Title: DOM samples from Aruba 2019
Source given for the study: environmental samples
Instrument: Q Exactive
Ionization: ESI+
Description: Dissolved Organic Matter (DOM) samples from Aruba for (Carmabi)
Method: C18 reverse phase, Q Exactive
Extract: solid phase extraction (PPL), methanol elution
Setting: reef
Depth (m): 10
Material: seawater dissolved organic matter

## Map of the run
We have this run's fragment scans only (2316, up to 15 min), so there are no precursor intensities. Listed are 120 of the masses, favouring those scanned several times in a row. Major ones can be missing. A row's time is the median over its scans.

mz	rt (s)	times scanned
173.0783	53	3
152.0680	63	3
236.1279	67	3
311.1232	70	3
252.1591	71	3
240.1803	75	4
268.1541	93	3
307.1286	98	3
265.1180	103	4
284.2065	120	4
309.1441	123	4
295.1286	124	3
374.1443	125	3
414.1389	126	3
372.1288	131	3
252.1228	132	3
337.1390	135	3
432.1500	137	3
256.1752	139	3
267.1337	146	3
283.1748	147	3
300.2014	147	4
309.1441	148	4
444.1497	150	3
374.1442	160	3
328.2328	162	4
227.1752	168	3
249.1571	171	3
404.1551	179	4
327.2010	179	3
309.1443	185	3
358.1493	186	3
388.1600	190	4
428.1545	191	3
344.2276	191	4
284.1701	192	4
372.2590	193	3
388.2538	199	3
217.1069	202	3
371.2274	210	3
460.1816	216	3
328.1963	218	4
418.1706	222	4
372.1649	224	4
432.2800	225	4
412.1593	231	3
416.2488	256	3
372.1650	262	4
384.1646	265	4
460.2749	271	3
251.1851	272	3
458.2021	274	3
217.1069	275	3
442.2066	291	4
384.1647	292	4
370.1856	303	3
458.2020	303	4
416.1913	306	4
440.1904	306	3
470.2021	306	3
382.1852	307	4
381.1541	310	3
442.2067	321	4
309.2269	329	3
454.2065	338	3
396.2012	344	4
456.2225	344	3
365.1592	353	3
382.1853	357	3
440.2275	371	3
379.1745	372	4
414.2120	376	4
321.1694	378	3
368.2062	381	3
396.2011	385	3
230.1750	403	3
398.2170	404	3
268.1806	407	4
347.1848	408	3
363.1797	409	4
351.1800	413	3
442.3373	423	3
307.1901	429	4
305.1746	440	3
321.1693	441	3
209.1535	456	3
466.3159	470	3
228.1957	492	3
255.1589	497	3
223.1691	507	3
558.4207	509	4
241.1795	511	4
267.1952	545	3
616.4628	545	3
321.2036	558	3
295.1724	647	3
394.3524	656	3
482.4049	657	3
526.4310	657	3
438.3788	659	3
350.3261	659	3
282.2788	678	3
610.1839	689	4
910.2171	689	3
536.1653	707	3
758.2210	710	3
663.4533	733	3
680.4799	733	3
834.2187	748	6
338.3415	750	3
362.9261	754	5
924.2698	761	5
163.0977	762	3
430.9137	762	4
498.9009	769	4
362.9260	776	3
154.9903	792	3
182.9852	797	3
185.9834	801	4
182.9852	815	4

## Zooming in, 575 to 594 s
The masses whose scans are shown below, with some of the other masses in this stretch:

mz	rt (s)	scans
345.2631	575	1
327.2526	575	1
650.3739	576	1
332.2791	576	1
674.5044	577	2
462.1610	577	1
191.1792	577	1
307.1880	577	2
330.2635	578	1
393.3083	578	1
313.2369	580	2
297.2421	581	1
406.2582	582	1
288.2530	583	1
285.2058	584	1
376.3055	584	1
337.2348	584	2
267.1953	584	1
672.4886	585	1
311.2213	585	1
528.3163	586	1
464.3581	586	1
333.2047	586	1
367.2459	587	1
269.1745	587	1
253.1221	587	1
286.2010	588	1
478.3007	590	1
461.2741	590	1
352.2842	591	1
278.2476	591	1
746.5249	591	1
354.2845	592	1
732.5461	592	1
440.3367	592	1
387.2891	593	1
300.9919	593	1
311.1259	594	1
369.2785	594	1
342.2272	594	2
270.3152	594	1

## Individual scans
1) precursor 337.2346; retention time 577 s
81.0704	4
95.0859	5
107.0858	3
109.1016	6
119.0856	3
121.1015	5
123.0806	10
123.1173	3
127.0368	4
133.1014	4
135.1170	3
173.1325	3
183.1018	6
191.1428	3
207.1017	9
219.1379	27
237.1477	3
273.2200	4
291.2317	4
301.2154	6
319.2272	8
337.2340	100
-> The ion is C18H34NaO4+. This ion alone may not settle the call.

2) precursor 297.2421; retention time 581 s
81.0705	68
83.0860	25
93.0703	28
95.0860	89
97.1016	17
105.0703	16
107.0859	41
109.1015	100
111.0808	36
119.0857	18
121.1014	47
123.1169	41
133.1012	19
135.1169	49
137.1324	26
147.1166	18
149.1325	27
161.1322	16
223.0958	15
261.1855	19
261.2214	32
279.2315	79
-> The ion is C18H33O3+. Confidence 1.00.
Fragment ions: 279.2315: C18H31O2+ (H2O lost); 261.2214: C18H29O+ (2 H2O lost); 161.1322: C12H17+; 149.1325: C11H17+; 147.1166: C11H15+; 137.1324: C10H17+; 135.1169: C10H15+; 133.1012: C10H13+; 123.1169: C9H15+; 121.1014: C9H13+; 119.0857: C9H11+; 111.0808: C7H11O+; 109.1015: C8H13+; 107.0859: C8H11+; 105.0703: C8H9+; 97.1016: C7H13+; 95.0860: C7H11+; 93.0703: C7H9+; 83.0860: C6H11+; 81.0705: C6H9+

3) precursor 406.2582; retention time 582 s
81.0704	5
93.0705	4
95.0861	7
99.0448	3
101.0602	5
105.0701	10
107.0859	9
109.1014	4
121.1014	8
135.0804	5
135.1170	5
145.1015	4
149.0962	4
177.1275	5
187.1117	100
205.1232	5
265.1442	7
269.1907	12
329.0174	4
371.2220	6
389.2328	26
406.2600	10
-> Ion formula probably C23H36NO5+. Confidence 0.90.
Fragment ions: 406.2600: C23H36NO5+ precursor; 389.2328: C23H33O5+ (NH3 lost); 371.2220: C23H31O4+ (H2O + NH3 lost); 269.1907: C19H25O+; 265.1442: C15H21O4+; 205.1232: C13H17O2+; 187.1117: C13H15O+; 177.1275: C12H17O+; 135.1170: C10H15+; 135.0804: C9H11O+; 121.1014: C9H13+; 109.1014: C8H13+; 107.0859: C8H11+; 105.0701: C8H9+; 101.0602: C5H9O2+; 95.0861: C7H11+; 81.0704: C6H9+

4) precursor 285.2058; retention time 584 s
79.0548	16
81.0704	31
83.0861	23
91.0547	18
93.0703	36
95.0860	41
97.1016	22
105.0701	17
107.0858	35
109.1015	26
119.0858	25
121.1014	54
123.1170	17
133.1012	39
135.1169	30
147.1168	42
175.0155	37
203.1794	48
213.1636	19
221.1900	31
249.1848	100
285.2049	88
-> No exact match. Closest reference: FA 18:2;O3 ([M+H-H2O]+ 311.2217), shifted by -26.0157 (-C2H2). That gives C16H29O4+. The link is tentative.
Fragment ions: 285.2049: C16H29O4+ precursor; 249.1848: C16H25O2+ (2 H2O lost); 213.1636: C16H21+; 203.1794: C15H23+; 147.1168: C11H15+; 135.1169: C10H15+; 133.1012: C10H13+; 123.1170: C9H15+; 121.1014: C9H13+; 119.0858: C9H11+; 109.1015: C8H13+; 107.0858: C8H11+; 105.0701: C8H9+; 97.1016: C7H13+; 95.0860: C7H11+; 93.0703: C7H9+; 91.0547: C7H7+; 83.0861: C6H11+; 81.0704: C6H9+; 79.0548: C6H7+

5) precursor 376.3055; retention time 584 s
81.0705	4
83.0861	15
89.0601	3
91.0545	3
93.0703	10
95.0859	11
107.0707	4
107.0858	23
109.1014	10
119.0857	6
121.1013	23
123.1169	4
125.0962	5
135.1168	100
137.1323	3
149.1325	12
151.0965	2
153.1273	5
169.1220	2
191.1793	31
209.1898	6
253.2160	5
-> Likely formula C20H38O5 ([M+NH4]+, ion C20H42NO5+). Confidence 0.88.
Fragment ions: 191.1793: C14H23+; 153.1273: C10H17O+; 149.1325: C11H17+; 135.1168: C10H15+; 125.0962: C8H13O+; 121.1013: C9H13+; 119.0857: C9H11+; 109.1014: C8H13+; 107.0858: C8H11+; 95.0859: C7H11+; 93.0703: C7H9+; 83.0861: C6H11+

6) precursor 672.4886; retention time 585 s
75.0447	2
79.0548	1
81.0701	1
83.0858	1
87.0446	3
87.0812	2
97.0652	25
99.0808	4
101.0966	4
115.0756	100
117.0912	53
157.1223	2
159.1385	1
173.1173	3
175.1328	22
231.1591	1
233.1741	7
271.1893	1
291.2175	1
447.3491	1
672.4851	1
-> Likely formula C33H66O12 ([M+NH4]+, ion C33H70NO12+). Confidence 0.85.
Fragment ions: 672.4851: C33H70NO12+ precursor; 233.1741: C12H25O4+; 175.1328: C9H19O3+; 117.0912: C6H13O2+; 115.0756: C6H11O2+; 97.0652: C6H9O+
Ranked candidates for C33H66O12 [M+NH4]+: CC(O)COC(C)COC(C)COC(C)COC(C)COC(C)COC(C)COC(C)COC(C)COC(C)COCC1CO1 (in silico) (0.13); something else (0.87)

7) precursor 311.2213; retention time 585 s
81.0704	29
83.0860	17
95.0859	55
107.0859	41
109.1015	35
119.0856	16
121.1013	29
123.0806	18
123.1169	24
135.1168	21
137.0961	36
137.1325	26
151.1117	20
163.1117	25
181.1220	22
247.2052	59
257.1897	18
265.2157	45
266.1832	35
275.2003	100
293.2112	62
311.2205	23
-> The ion is C18H31O4+. Confidence 1.00.
Fragment ions: 311.2205: C18H31O4+ precursor; 293.2112: C18H29O3+ (H2O lost); 275.2003: C18H27O2+ (2 H2O lost); 265.2157: C17H29O2+ (CH2O2 lost); 257.1897: C18H25O+ (3 H2O lost); 247.2052: C17H27O+ (CH2O2 + H2O lost); 181.1220: C11H17O2+; 163.1117: C11H15O+; 151.1117: C10H15O+; 137.1325: C10H17+; 137.0961: C9H13O+; 135.1168: C10H15+; 123.1169: C9H15+; 123.0806: C8H11O+; 121.1013: C9H13+; 119.0856: C9H11+; 109.1015: C8H13+; 107.0859: C8H11+; 95.0859: C7H11+; 83.0860: C6H11+; 81.0704: C6H9+

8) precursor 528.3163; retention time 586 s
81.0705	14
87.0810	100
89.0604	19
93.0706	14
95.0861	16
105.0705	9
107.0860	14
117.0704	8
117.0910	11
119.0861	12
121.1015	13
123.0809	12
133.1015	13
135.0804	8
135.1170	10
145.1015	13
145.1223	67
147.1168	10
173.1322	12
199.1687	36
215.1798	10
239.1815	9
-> Ion formula probably C27H46NO9+. This ion alone may not settle the call. Confidence 0.68.
Fragment ions: 215.1798: C16H23+; 199.1687: C12H23O2+; 173.1322: C13H17+; 147.1168: C11H15+; 145.1223: C8H17O2+; 145.1015: C11H13+; 135.1170: C10H15+; 135.0804: C9H11O+; 133.1015: C10H13+; 123.0809: C8H11O+; 121.1015: C9H13+; 119.0861: C9H11+; 117.0910: C6H13O2+; 117.0704: C9H9+; 107.0860: C8H11+; 105.0705: C8H9+; 95.0861: C7H11+; 93.0706: C7H9+; 89.0604: C4H9O2+; 87.0810: C5H11O+; 81.0705: C6H9+

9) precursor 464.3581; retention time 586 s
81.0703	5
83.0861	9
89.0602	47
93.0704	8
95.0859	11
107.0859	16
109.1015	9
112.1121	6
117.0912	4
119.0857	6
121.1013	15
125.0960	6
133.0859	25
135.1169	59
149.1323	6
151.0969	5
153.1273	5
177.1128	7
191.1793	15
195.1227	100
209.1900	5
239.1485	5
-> Likely formula C24H46O7 ([M+NH4]+, ion C24H50NO7+). Confidence 0.85.
Fragment ions: 239.1485: C10H23O6+; 209.1900: C14H25O+; 195.1227: C8H19O5+; 191.1793: C14H23+; 153.1273: C10H17O+; 151.0969: C6H15O4+; 149.1323: C11H17+; 135.1169: C10H15+; 125.0960: C8H13O+; 121.1013: C9H13+; 119.0857: C9H11+; 117.0912: C6H13O2+; 109.1015: C8H13+; 107.0859: C8H11+; 95.0859: C7H11+; 93.0704: C7H9+; 83.0861: C6H11+; 81.0703: C6H9+

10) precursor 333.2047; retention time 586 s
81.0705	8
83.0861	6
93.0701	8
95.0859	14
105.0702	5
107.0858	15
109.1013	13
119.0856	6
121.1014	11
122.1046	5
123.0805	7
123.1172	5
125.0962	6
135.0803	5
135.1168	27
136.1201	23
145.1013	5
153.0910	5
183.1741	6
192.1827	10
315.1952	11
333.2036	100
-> Neutral losses: H2O to 315.1952. Low-mass fragments fit 153.0910 C9H13O2+, 145.1013 C11H13+, 135.1168 C10H15+, 135.0803 C9H11O+, 125.0962 C8H13O+, 123.1172 C9H15+, 123.0805 C8H11O+, 121.1014 C9H13+, 119.0856 C9H11+, 109.1013 C8H13+, 107.0858 C8H11+, 105.0702 C8H9+, 95.0859 C7H11+, 93.0701 C7H9+.

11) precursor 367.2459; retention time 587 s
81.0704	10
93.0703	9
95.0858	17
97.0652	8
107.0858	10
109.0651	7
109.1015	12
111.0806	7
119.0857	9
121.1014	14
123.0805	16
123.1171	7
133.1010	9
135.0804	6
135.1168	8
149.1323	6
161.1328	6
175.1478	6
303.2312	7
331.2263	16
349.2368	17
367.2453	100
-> Neutral losses: H2O to 349.2368, 2 H2O to 331.2263, CH2O2 + H2O to 303.2312. Low-mass fragments fit 161.1328 C12H17+, 149.1323 C11H17+, 135.1168 C10H15+, 135.0804 C9H11O+, 133.1010 C10H13+, 123.1171 C9H15+, 123.0805 C8H11O+, 121.1014 C9H13+, 119.0857 C9H11+, 111.0806 C7H11O+, 109.1015 C8H13+, 109.0651 C7H9O+, 107.0858 C8H11+, 97.0652 C6H9O+, 95.0858 C7H11+, 93.0703 C7H9+, 81.0704 C6H9+.

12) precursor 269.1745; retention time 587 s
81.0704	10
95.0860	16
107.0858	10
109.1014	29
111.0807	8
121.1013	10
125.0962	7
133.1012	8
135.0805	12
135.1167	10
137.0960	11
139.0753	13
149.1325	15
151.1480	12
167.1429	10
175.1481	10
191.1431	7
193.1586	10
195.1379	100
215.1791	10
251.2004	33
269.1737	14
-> The ion is C15H25O4+. Confidence 0.99.
Fragment ions: 269.1737: C15H25O4+ precursor; 195.1379: C12H19O2+ (C3H6O2 lost); 193.1586: C13H21O+ (C2H4O3 lost); 191.1431: C13H19O+ (C2H6O3 lost); 175.1481: C13H19+ (C2H6O4 lost); 167.1429: C11H19O+; 151.1480: C11H19+; 149.1325: C11H17+; 139.0753: C8H11O2+; 137.0960: C9H13O+; 135.1167: C10H15+; 135.0805: C9H11O+; 133.1012: C10H13+; 125.0962: C8H13O+; 121.1013: C9H13+; 111.0807: C7H11O+; 109.1014: C8H13+; 107.0858: C8H11+; 95.0860: C7H11+; 81.0704: C6H9+

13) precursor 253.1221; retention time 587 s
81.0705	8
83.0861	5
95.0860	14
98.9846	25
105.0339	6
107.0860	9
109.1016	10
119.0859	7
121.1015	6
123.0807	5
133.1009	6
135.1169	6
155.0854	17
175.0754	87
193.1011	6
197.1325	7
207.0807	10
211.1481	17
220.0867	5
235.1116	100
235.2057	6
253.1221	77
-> Likely formula C17H16O2 ([M+H]+, ion C17H17O2+). Confidence 0.90.
Fragment ions: 253.1221: C17H17O2+ precursor; 235.1116: C17H15O+ (H2O lost); 207.0807: C15H11O+ (C2H6O lost); 197.1325: C15H17+ (C2O2 lost); 193.1011: C15H13+ (C2H4O2 lost); 175.0754: C11H11O2+ (C6H6 lost); 155.0854: C12H11+ (C5H6O2 lost); 133.1009: C10H13+; 123.0807: C8H11O+; 121.1015: C9H13+; 119.0859: C9H11+; 107.0860: C8H11+; 105.0339: C7H5O+; 95.0860: C7H11+; 83.0861: C6H11+; 81.0705: C6H9+

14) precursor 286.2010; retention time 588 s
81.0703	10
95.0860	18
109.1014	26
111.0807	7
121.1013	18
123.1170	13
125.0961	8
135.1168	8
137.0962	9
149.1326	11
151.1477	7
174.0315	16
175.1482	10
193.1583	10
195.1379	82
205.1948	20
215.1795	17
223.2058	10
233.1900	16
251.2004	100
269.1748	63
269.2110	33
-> Likely formula C15H24O4 ([M+NH4]+, ion C15H28NO4+). Confidence 0.94.
Fragment ions: 269.1748: C15H25O4+ (NH3 lost); 195.1379: C12H19O2+ (C3H9NO2 lost); 193.1583: C13H21O+ (C2H7NO3 lost); 175.1482: C13H19+; 151.1477: C11H19+; 149.1326: C11H17+; 137.0962: C9H13O+; 135.1168: C10H15+; 125.0961: C8H13O+; 123.1170: C9H15+; 121.1013: C9H13+; 111.0807: C7H11O+; 109.1014: C8H13+; 95.0860: C7H11+; 81.0703: C6H9+

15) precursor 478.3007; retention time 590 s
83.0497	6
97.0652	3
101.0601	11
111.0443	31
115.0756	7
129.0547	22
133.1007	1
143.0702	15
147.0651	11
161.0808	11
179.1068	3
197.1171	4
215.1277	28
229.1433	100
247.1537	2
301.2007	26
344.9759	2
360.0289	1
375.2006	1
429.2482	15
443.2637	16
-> Likely formula C23H40O9 ([M+NH4]+, ion C23H44NO9+). Confidence 0.99.
Fragment ions: 443.2637: C23H39O8+ (H2O + NH3 lost); 429.2482: C22H37O8+; 301.2007: C16H29O5+; 229.1433: C12H21O4+; 215.1277: C11H19O4+; 161.0808: C7H13O4+; 147.0651: C6H11O4+; 143.0702: C7H11O3+; 129.0547: C6H9O3+; 115.0756: C6H11O2+; 111.0443: C6H7O2+; 101.0601: C5H9O2+; 83.0497: C5H7O+

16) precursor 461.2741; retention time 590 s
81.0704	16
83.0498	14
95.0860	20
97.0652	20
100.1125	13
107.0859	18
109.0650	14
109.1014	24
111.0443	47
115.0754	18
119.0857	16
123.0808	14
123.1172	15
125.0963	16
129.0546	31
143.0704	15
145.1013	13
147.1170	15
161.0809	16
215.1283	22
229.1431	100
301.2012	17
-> Elutes with scan 15, and the two masses fit one molecule, C23H40O9, as [M+NH4]+ there and [M+H]+ here. So this ion is probably C23H41O9+.
Fragment ions: 301.2012: C16H29O5+; 229.1431: C12H21O4+; 215.1283: C11H19O4+; 161.0809: C7H13O4+; 147.1170: C11H15+; 145.1013: C11H13+; 143.0704: C7H11O3+; 129.0546: C6H9O3+; 125.0963: C8H13O+; 123.1172: C9H15+; 123.0808: C8H11O+; 119.0857: C9H11+; 115.0754: C6H11O2+; 111.0443: C6H7O2+; 109.1014: C8H13+; 109.0650: C7H9O+; 107.0859: C8H11+; 97.0652: C6H9O+; 95.0860: C7H11+; 83.0498: C5H7O+; 81.0704: C6H9+

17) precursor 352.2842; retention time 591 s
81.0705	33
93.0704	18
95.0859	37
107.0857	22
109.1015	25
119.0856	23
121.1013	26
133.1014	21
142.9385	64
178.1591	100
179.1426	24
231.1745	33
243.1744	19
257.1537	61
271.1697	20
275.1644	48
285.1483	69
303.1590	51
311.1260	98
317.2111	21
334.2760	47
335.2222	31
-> The ion is C21H38NO3+.

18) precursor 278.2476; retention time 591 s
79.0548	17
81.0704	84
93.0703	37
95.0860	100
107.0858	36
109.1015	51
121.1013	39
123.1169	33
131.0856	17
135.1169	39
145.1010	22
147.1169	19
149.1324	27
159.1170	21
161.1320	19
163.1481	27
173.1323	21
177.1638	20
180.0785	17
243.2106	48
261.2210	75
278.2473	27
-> The ion is C18H32NO+. Confidence 0.96.
Fragment ions: 278.2473: C18H32NO+ precursor; 261.2210: C18H29O+ (NH3 lost); 243.2106: C18H27+ (H2O + NH3 lost); 177.1638: C13H21+; 163.1481: C12H19+; 161.1320: C12H17+; 149.1324: C11H17+; 147.1169: C11H15+; 145.1010: C11H13+; 135.1169: C10H15+; 131.0856: C10H11+; 123.1169: C9H15+; 121.1013: C9H13+; 109.1015: C8H13+; 107.0858: C8H11+; 95.0860: C7H11+; 93.0703: C7H9+; 81.0704: C6H9+; 79.0548: C6H7+

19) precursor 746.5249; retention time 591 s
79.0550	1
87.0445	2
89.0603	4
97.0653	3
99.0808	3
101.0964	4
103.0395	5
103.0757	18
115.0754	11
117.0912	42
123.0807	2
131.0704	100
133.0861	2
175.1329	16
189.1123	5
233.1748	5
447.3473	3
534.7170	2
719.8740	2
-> Likely formula C36H72O14 ([M+NH4]+, ion C36H76NO14+). Confidence 0.73.
Fragment ions: 233.1748: C12H25O4+; 189.1123: C9H17O4+; 175.1329: C9H19O3+; 131.0704: C6H11O3+; 117.0912: C6H13O2+; 115.0754: C6H11O2+; 103.0757: C5H11O2+; 103.0395: C4H7O3+; 101.0964: C6H13O+
Ranked candidates for C36H72O14 [M+NH4]+: CC(O)COC(C)COC(C)COC(C)COC(C)COC(C)COC(C)COC(C)COC(C)COC(C)COC(C)COC(C)C(=O)O (in silico) (0.10); CC(O)COC(C)COC(C)COC(C)COC(C)COC(C)COC(C)COC(C)COC(C)COC(C)COC(C)COCCC(=O)O (0.05); something else (0.85)

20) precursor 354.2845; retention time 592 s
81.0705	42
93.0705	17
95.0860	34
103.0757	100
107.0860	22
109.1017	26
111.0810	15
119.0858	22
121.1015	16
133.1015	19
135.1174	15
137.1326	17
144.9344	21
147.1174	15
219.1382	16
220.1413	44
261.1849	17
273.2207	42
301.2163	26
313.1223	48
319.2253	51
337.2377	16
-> Likely formula C17H36O6 ([M+NH4]+, ion C17H40NO6+). This scan alone may not settle the call. Confidence 0.83.
Fragment ions: 147.1174: C11H15+; 137.1326: C10H17+; 135.1174: C10H15+; 133.1015: C10H13+; 121.1015: C9H13+; 119.0858: C9H11+; 111.0810: C7H11O+; 109.1017: C8H13+; 107.0860: C8H11+; 103.0757: C5H11O2+; 95.0860: C7H11+; 93.0705: C7H9+; 81.0705: C6H9+
Ranked candidates for C17H36O6 [M+NH4]+: CCCCOCCOCCOCOCCOCCOCCCC (0.39); CC(C)COCCOCCOCOCCOCCOCC(C)C (0.10); something else (0.51)

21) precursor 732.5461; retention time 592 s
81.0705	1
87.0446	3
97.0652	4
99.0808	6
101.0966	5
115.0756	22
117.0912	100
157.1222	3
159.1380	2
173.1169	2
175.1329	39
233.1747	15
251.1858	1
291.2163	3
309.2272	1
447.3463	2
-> [M+NH4]+ of C36H74O13, probably PPG (12), CC(O)COC(C)COC(C)COC(C)COC(C)COC(C)COC(C)COC(C)COC(C)COC(C)COC(C)COC(C)CO. Confidence 0.89. Class: Organooxygen compounds.
Fragment ions: 233.1747: C12H25O4+; 175.1329: C9H19O3+; 117.0912: C6H13O2+; 115.0756: C6H11O2+; 101.0966: C6H13O+; 99.0808: C6H11O+; 97.0652: C6H9O+
Ranked candidates for C36H74O13 [M+NH4]+: PPG (12), CC(O)COC(C)COC(C)COC(C)COC(C)COC(C)COC(C)COC(C)COC(C)COC(C)COC(C)COC(C)CO (0.89); something else (0.11)

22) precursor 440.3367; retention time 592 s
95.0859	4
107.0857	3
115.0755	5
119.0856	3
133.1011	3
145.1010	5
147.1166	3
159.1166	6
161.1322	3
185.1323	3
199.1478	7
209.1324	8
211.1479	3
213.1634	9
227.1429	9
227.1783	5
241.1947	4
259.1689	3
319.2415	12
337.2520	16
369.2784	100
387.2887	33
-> C25H42O5, [M+NH4]+: Cholic Acid, Methyl Ester or an isomer (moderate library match). COC(=O)CCC(C)C1CCC2C3C(O)CC4CC(O)CCC4(C)C3CC(O)C12C.
Fragment ions: 387.2887: C25H39O3+ (2 H2O + NH3 lost); 369.2784: C25H37O2+; 337.2520: C24H33O+; 241.1947: C18H25+; 213.1634: C16H21+; 209.1324: C16H17+; 199.1478: C15H19+; 159.1166: C12H15+; 115.0755: C6H11O2+

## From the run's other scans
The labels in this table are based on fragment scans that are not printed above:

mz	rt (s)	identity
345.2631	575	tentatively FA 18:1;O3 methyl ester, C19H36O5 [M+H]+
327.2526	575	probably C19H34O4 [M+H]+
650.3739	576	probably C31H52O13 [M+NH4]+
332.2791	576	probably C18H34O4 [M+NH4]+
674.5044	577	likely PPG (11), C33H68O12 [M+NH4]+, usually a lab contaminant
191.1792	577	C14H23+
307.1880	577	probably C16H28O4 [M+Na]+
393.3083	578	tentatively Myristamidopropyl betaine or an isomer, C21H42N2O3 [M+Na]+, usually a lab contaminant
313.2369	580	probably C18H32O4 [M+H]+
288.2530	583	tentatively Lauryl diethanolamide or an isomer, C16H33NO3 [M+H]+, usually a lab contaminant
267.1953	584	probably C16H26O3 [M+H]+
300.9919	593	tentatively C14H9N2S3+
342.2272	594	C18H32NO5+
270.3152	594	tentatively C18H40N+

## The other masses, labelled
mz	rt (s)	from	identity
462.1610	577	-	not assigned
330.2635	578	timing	probably [M+NH4]+ of the molecule that gives 313.2369 (C18H32O4)
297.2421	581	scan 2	C18H33O3+
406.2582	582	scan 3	tentatively C23H36NO5+
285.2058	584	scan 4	C16H29O4+
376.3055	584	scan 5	probably C20H38O5 [M+NH4]+
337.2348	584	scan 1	probably C18H34NaO4+
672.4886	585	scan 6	probably C33H66O12 [M+NH4]+
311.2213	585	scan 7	C18H31O4+
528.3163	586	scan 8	tentatively C27H46NO9+
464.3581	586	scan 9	probably C24H46O7 [M+NH4]+
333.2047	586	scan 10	not assigned
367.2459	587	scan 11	not assigned
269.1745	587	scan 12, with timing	probably [M+H]+ of the molecule that gives 286.2010 (C15H24O4)
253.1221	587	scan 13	probably C17H16O2 [M+H]+
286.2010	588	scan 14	probably C15H24O4 [M+NH4]+
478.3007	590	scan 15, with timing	probably [M+NH4]+ of the molecule that gives 461.2741 (C23H40O9)
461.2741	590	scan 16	probably C23H40O9 [M+H]+
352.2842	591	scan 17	probably C21H38NO3+
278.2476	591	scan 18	C18H32NO+
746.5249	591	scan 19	probably C36H72O14 [M+NH4]+
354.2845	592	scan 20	probably C17H36O6 [M+NH4]+
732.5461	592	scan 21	likely PPG (12), C36H74O13 [M+NH4]+, usually a lab contaminant
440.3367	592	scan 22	tentatively Cholic Acid, Methyl Ester or an isomer, C25H42O5 [M+NH4]+
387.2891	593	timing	probably [M+H-2H2O]+ of the molecule that gives 440.3367 (tentatively Cholic Acid, Methyl Ester or an isomer)
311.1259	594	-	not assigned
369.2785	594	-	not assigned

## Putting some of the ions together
- At 580 s, 2 masses probably come from one molecule, C18H32O4: 313.2369 [M+H]+ and 330.2635 [M+NH4]+.
- At 588 s, 2 masses probably come from one molecule, C15H24O4: 286.2010 [M+NH4]+ and 269.1745 [M+H]+.
- At 590 s, 2 masses probably come from one molecule, C23H40O9: 461.2741 [M+H]+ and 478.3007 [M+NH4]+.
- At 592 s, 2 masses probably come from one molecule, tentatively Cholic Acid, Methyl Ester or an isomer (C25H42O5): 440.3367 [M+NH4]+ and 387.2891 [M+H-2H2O]+.